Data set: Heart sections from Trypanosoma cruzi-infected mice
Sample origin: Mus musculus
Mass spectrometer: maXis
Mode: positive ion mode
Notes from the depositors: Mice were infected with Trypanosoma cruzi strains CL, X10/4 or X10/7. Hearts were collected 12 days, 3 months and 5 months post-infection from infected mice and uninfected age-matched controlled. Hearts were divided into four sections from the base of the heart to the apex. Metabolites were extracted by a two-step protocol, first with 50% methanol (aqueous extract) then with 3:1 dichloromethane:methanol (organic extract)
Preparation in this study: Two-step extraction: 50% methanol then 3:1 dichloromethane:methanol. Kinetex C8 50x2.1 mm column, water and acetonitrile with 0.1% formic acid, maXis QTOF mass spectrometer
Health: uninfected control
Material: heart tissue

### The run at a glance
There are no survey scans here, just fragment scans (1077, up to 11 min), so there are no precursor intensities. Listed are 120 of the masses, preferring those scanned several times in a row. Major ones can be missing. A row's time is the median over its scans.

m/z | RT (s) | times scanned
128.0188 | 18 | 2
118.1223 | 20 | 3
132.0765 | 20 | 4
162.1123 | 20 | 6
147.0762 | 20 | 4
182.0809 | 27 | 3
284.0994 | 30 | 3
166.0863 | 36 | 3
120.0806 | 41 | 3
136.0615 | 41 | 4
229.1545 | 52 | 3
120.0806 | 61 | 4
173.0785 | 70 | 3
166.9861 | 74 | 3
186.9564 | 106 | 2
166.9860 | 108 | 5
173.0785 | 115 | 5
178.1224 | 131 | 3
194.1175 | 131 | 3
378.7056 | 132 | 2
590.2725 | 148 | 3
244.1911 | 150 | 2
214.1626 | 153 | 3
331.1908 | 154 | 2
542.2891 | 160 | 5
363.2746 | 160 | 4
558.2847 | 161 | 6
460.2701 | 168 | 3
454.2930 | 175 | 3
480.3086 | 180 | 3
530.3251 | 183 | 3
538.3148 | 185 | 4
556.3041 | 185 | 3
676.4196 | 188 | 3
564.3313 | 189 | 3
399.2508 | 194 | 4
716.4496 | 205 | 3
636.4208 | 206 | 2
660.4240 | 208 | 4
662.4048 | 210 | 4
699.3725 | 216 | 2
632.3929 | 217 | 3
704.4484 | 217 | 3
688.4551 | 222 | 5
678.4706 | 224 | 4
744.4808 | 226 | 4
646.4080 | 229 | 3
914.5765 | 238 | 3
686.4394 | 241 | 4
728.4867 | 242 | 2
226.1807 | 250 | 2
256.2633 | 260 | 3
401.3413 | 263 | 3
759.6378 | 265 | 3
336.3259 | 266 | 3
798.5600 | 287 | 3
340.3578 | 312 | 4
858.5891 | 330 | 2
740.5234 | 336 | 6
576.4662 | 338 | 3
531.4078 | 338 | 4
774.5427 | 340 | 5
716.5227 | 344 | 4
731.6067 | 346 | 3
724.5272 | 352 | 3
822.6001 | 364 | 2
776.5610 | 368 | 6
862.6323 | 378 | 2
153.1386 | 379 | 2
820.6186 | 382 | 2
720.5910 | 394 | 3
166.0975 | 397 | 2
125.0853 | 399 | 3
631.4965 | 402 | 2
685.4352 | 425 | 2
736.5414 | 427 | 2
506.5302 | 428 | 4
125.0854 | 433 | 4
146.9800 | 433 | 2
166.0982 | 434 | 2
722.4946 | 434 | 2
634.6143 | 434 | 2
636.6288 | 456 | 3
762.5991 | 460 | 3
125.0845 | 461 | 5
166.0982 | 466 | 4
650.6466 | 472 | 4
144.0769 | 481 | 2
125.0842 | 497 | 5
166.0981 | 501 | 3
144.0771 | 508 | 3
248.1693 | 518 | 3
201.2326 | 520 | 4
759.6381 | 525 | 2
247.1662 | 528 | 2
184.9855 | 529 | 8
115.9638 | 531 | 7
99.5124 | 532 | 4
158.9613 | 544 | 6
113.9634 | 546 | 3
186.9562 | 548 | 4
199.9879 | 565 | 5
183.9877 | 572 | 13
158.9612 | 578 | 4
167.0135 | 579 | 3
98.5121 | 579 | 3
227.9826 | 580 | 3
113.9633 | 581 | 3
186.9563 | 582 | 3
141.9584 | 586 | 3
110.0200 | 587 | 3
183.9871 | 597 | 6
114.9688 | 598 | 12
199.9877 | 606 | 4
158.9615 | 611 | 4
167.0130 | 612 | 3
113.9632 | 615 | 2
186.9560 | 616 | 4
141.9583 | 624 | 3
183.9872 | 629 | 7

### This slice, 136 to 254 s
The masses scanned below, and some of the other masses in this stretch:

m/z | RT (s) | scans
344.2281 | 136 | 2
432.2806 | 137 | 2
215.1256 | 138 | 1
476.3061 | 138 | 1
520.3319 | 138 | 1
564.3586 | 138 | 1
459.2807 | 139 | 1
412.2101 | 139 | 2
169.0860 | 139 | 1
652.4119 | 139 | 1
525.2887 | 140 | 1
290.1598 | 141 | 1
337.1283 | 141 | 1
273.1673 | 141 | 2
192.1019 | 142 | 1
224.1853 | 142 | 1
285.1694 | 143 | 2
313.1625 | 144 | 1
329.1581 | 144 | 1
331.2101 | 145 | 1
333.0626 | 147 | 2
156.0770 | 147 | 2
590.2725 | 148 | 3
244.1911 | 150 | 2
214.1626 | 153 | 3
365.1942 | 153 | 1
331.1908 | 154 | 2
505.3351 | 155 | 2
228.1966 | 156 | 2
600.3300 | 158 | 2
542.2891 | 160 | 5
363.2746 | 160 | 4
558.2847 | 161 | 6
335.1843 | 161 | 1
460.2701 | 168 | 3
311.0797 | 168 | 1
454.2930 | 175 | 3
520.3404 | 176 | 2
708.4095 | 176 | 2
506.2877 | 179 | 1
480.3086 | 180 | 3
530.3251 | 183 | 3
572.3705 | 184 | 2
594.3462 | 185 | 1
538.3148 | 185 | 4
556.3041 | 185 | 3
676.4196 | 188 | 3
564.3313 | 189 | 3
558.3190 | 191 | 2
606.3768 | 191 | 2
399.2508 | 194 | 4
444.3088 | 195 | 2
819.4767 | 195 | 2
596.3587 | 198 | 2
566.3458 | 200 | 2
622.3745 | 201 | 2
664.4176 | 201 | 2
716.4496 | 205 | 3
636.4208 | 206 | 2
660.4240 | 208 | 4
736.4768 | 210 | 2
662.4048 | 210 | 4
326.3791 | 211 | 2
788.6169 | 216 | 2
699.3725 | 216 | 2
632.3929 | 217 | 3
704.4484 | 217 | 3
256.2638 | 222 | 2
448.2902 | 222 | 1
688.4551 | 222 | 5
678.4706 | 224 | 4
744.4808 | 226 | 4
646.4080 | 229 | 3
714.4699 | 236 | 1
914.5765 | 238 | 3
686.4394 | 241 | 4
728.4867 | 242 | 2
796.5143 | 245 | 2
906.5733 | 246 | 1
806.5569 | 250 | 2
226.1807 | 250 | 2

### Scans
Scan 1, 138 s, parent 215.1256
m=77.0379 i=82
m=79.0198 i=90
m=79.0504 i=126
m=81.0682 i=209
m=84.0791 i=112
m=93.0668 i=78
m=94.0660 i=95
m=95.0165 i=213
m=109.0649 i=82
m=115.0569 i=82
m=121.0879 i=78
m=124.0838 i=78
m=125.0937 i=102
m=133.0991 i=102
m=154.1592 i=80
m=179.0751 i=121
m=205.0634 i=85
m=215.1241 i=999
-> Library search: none. No formula scored well. By mass alone: 94.0660 C6H8N+, 84.0791 C5H10N+. Possible markers: 84.0791 (lysine or pipecolate immonium).

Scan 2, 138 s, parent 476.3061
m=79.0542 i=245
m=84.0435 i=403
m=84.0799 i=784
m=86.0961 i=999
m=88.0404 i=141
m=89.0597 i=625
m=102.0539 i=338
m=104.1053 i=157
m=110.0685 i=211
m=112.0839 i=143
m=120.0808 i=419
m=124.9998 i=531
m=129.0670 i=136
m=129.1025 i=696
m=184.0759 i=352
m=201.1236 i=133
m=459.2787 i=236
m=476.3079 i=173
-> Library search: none. No formula scored well. Losses from the precursor: NH3 to 459.2787. By mass alone: 120.0808 C8H10N+, 102.0539 C4H8NO2+, 89.0597 C4H9O2+, 86.0961 C5H12N+, 84.0799 C5H10N+. Possible markers: 120.0808 (phenylalanine immonium), 89.0597 (polyethylene glycol unit), 84.0799 (lysine or pipecolate immonium).

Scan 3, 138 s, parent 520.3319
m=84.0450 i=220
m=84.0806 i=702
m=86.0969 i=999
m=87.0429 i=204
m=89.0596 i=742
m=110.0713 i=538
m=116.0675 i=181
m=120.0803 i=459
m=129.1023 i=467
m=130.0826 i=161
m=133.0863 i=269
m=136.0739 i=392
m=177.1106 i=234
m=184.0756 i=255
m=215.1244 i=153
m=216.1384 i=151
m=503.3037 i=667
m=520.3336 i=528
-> Best ion formula, uncertain: C22H50NO12+.

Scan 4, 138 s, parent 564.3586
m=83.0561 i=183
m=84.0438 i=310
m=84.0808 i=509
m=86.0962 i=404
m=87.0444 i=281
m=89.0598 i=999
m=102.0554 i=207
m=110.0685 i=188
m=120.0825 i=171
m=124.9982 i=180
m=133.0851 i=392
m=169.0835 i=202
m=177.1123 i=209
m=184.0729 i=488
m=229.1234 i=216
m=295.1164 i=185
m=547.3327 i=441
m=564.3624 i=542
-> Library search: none. Tentative formulas, best first: C28H51N3NaO7+, score 0.18. Losses from the precursor: NH3 to 547.3327. By mass alone: 102.0554 C4H8NO2+, 89.0598 C4H9O2+, 87.0444 C4H7O2+, 86.0962 C5H12N+, 84.0808 C5H10N+. Possible markers: 89.0598 (polyethylene glycol unit), 84.0808 (lysine or pipecolate immonium).

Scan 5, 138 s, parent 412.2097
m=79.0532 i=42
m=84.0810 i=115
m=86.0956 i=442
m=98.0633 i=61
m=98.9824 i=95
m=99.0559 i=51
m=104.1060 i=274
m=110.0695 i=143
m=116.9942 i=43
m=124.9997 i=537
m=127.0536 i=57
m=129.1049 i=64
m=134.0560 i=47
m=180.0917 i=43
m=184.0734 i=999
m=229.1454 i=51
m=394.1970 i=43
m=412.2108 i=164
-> A weak lead: LPC 9:1;O, C17H34NO8P, [M+H]+.

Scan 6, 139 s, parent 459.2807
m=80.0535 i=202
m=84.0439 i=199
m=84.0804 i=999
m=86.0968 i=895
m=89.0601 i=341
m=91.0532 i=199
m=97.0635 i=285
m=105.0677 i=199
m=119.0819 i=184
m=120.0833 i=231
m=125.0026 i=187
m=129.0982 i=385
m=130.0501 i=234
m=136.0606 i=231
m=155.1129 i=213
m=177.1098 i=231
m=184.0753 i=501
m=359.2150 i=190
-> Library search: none. No formula scored well. By mass alone: 89.0601 C4H9O2+, 86.0968 C5H12N+, 84.0804 C5H10N+. Possible markers: 89.0601 (polyethylene glycol unit), 84.0804 (lysine or pipecolate immonium).

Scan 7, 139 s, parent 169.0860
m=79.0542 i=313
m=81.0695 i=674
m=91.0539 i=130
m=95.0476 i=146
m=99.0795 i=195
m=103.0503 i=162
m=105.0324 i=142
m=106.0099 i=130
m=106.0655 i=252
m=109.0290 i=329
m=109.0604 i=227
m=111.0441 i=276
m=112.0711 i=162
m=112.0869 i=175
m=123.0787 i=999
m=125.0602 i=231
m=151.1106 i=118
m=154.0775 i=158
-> Likely formula C9H12O3 ([M+H]+, ion C9H13O3+).

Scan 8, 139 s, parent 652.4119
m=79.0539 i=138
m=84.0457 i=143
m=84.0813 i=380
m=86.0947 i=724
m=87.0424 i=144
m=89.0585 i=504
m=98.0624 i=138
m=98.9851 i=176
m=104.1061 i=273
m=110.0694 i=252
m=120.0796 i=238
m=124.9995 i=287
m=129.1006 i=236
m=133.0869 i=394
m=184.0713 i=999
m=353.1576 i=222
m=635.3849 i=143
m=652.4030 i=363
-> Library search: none. No formula scored well. Losses from the precursor: NH3 to 635.3849. By mass alone: 104.1061 C5H14NO+, 89.0585 C4H9O2+, 87.0424 C4H7O2+, 86.0947 C5H12N+, 84.0813 C5H10N+. Possible markers: 104.1061 (choline), 89.0585 (polyethylene glycol unit), 84.0813 (lysine or pipecolate immonium).

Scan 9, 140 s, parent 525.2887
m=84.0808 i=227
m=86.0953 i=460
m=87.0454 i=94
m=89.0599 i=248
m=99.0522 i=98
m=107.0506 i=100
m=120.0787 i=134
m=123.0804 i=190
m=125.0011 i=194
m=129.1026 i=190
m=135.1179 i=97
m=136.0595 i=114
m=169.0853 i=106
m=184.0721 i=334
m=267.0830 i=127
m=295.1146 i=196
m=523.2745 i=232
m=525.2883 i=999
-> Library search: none. No formula scored well. By mass alone: 135.1179 C10H15+, 89.0599 C4H9O2+, 87.0454 C4H7O2+, 86.0953 C5H12N+, 84.0808 C5H10N+. Possible markers: 89.0599 (polyethylene glycol unit), 84.0808 (lysine or pipecolate immonium).

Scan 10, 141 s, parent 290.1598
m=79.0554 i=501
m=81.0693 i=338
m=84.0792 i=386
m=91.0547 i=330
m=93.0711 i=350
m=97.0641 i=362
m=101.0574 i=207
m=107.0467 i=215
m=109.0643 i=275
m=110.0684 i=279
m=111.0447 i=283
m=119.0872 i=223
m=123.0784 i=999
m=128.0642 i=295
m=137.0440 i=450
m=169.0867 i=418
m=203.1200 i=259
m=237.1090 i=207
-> Best ion formula, uncertain: C13H24NO6+. This scan alone may not settle the call.

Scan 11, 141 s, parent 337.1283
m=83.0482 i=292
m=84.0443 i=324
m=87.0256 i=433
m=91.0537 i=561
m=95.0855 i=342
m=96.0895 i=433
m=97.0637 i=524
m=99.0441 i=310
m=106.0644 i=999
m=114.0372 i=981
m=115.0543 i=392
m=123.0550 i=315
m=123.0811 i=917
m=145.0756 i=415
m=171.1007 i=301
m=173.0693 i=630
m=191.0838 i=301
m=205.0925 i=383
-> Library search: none. No formula scored well. By mass alone: 115.0543 C9H7+.

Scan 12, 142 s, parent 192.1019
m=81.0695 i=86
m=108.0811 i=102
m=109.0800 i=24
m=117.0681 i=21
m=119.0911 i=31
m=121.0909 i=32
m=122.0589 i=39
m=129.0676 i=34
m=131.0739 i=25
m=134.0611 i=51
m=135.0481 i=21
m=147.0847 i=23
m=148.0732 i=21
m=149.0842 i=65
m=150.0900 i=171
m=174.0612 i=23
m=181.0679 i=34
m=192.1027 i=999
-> Composition C11H14NO2+; not identified further.

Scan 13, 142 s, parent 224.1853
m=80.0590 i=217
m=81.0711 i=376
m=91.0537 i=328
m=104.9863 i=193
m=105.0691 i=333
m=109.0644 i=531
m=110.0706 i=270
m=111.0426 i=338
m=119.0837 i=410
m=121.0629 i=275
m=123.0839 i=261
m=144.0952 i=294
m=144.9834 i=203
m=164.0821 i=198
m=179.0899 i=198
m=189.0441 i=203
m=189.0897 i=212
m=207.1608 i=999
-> Best ion formula, uncertain: C10H26NO4+. The call may need more than this one scan. Some main peaks are unassigned, so the spectrum may be mixed.

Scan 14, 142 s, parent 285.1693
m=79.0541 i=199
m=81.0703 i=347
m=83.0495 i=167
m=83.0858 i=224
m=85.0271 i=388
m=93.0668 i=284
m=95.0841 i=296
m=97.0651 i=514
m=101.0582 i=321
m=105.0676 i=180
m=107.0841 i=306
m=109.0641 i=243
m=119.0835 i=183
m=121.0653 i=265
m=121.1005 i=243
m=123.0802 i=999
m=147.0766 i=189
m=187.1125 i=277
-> Composition C15H25O5+; not identified further. This scan alone may not settle the call.

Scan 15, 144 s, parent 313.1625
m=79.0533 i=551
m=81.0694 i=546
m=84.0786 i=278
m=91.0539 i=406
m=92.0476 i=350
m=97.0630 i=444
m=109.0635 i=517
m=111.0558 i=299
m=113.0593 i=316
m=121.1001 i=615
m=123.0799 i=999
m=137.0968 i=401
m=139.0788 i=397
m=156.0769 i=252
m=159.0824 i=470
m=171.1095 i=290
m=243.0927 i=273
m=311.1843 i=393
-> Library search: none. No formula scored well. By mass alone: 111.0558 C5H7N2O+.

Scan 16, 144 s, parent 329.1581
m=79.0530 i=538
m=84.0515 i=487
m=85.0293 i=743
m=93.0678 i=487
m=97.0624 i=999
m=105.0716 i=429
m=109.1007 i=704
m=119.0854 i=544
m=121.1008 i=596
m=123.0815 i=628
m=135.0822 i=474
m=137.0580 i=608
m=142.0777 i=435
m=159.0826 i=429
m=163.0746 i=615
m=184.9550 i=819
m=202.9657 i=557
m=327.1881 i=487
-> Best ion formula, uncertain: C16H25O7+. This scan alone may not settle the call. Some main peaks are unassigned, so the spectrum may be mixed.

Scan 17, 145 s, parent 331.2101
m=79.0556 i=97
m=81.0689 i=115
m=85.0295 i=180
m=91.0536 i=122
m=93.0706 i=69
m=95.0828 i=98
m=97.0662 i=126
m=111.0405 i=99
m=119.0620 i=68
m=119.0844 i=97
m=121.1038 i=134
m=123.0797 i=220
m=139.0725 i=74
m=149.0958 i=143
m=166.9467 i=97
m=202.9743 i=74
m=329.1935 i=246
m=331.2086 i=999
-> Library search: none. No formula scored well. By mass alone: 97.0662 C6H9O+, 93.0706 C7H9+, 85.0295 C4H5O2+, 79.0556 C6H7+.

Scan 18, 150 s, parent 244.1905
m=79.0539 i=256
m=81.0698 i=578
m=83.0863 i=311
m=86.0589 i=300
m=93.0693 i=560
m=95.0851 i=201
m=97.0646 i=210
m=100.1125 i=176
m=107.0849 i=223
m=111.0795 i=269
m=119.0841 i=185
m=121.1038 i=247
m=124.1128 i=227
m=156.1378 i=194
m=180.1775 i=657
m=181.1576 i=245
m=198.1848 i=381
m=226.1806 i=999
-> Likely formula C13H25NO3 ([M+H]+, ion C13H26NO3+).

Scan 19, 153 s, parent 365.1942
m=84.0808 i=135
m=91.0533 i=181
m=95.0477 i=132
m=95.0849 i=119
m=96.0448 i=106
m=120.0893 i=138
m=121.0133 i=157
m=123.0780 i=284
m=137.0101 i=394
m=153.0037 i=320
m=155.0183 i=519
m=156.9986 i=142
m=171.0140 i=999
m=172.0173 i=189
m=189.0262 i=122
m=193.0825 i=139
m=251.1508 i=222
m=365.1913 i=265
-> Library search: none. No formula scored well. By mass alone: 84.0808 C5H10N+.

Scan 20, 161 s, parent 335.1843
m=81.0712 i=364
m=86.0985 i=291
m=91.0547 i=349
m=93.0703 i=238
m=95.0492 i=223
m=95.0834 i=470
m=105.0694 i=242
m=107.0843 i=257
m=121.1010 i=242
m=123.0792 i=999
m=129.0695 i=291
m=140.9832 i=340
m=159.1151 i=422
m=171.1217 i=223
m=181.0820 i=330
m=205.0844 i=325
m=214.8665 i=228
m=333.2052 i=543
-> Best ion formula, uncertain: C19H27O5+. This scan alone may not settle the call.

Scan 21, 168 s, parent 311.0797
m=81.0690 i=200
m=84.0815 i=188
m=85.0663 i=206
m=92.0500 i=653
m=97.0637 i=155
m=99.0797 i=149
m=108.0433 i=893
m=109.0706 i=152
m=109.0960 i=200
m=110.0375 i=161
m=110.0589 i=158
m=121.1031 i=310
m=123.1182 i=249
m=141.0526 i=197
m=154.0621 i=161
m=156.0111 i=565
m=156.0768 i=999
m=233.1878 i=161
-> [M+H]+ of C12H14N4O4S; best candidate, uncertain: Sulfadimethoxine, COc1cc(NS(=O)(=O)c2ccc(N)cc2)nc(OC)n1. Likely class: Benzene and substituted derivatives.
Ranked candidates for C12H14N4O4S [M+H]+: Sulfadimethoxine, COc1cc(NS(=O)(=O)c2ccc(N)cc2)nc(OC)n1, p=0.56; Sulfadoxine, COc1ncnc(NS(=O)(=O)c2ccc(N)cc2)c1OC, p=0.11; sulphamoprine, COc1cc(OC)nc(NS(=O)(=O)c2ccc(N)cc2)n1, p=0.07; not listed, p=0.26

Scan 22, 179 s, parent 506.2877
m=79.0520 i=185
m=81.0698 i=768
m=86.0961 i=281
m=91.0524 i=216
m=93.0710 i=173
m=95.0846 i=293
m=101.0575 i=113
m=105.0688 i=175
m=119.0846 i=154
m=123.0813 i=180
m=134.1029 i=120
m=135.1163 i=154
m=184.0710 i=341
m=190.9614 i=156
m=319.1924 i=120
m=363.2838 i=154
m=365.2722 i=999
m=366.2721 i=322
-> Composition C24H45NO8P+; not identified further. Likely class: Glycerophospholipids. This scan alone may not settle the call.

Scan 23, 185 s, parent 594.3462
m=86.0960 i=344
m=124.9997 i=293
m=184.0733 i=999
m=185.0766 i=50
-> Best ion formula, uncertain: C30H54NNaO7P+. This scan alone may not settle the call.

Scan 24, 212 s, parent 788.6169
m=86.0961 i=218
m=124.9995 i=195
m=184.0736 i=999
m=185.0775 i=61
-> PC 36:1, C44H86NO8P, [M+H]+; phosphatidylcholine by its class-specific fragments.

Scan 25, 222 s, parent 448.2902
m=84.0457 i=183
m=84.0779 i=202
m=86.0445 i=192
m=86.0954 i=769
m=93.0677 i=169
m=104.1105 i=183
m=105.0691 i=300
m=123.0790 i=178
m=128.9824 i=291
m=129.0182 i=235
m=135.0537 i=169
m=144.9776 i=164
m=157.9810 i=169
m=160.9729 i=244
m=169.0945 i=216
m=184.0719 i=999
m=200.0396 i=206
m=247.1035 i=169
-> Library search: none. No formula scored well. By mass alone: 86.0954 C5H12N+, 84.0457 C4H6NO+. Possible markers: 84.0457 (glutamate or glutamine fragment).

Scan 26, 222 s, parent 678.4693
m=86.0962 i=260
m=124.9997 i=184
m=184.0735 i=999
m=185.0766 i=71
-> Composition C35H69NO9P+; not identified further. Likely class: Glycerophospholipids.

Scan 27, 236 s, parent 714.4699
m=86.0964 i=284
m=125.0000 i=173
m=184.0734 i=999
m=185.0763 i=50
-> Composition C38H69NO9P+; not identified further. Likely class: Glycerophospholipids.

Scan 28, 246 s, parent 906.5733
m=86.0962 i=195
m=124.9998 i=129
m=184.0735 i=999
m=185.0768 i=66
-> Best ion formula, uncertain: C48H86NNaO11P+. This ion alone may not settle the call.

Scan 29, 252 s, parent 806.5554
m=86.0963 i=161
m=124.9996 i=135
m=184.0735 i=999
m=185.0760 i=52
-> Composition C42H81NO11P+; not identified further. Likely class: Glycerophospholipids.

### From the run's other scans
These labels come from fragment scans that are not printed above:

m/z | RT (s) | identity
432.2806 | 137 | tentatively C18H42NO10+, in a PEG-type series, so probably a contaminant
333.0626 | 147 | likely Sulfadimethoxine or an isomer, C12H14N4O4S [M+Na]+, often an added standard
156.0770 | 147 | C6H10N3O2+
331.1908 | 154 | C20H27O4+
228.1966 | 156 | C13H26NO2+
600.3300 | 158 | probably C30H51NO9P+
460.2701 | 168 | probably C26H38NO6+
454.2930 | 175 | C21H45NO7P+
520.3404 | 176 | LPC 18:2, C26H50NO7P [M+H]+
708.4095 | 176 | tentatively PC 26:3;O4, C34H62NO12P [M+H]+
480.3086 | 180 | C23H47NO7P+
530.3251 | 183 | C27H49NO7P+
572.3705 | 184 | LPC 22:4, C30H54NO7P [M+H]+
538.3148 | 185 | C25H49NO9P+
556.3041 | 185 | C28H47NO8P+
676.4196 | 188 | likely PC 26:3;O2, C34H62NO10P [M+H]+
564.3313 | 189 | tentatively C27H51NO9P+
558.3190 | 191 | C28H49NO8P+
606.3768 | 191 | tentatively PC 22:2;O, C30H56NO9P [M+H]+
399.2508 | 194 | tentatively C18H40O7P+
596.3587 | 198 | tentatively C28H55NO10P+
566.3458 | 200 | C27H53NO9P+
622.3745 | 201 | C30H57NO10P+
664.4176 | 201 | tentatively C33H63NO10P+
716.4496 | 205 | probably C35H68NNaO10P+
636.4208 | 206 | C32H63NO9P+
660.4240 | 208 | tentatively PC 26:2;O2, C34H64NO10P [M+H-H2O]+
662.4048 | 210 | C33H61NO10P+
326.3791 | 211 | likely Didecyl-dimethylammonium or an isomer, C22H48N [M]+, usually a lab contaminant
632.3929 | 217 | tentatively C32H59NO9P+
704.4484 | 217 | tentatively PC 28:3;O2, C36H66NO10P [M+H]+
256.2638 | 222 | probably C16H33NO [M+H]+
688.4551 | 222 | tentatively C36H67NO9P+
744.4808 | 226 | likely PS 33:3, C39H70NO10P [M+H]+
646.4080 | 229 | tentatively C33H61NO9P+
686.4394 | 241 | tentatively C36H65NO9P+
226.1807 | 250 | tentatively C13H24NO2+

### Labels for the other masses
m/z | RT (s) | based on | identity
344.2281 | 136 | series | likely a PEG-type polymer or detergent, in a series 44.026 Da apart in neutral mass
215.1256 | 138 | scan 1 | unassigned
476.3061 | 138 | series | likely a PEG-type polymer or detergent, in a series 44.026 Da apart in neutral mass
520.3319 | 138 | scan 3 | tentatively C22H50NO12+, in a PEG-type series, so probably a contaminant
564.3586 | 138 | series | likely a PEG-type polymer or detergent, in a series 44.026 Da apart in neutral mass
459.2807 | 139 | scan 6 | unassigned
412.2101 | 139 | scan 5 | tentatively LPC 9:1;O, C17H34NO8P [M+H]+
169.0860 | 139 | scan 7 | probably C9H12O3 [M+H]+
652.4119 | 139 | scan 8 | unassigned
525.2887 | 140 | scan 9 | unassigned
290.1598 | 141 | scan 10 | tentatively C13H24NO6+
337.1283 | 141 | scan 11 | unassigned
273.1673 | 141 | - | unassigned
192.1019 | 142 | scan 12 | C11H14NO2+
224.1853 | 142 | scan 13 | tentatively C10H26NO4+ (the spectrum may be mixed)
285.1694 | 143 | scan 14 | probably C15H25O5+
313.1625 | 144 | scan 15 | unassigned
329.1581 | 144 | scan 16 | tentatively C16H25O7+ (the spectrum may be mixed)
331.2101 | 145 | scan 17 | unassigned
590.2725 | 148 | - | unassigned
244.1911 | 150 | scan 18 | probably C13H25NO3 [M+H]+
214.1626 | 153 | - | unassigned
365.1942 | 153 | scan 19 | unassigned
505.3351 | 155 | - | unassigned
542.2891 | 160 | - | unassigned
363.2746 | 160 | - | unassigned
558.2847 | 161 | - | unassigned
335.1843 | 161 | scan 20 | tentatively C19H27O5+
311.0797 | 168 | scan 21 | tentatively Sulfadimethoxine, C12H14N4O4S [M+H]+, often an added standard
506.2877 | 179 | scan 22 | probably C24H45NO8P+
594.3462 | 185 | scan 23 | tentatively C30H54NNaO7P+
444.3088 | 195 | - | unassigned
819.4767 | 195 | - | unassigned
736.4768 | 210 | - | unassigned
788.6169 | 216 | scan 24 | PC 36:1, C44H86NO8P [M+H]+
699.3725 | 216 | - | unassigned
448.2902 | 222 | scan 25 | unassigned
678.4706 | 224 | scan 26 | C35H69NO9P+
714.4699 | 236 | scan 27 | C38H69NO9P+
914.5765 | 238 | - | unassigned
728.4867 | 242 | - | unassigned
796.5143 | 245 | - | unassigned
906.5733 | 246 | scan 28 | tentatively C48H86NNaO11P+
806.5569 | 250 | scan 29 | C42H81NO11P+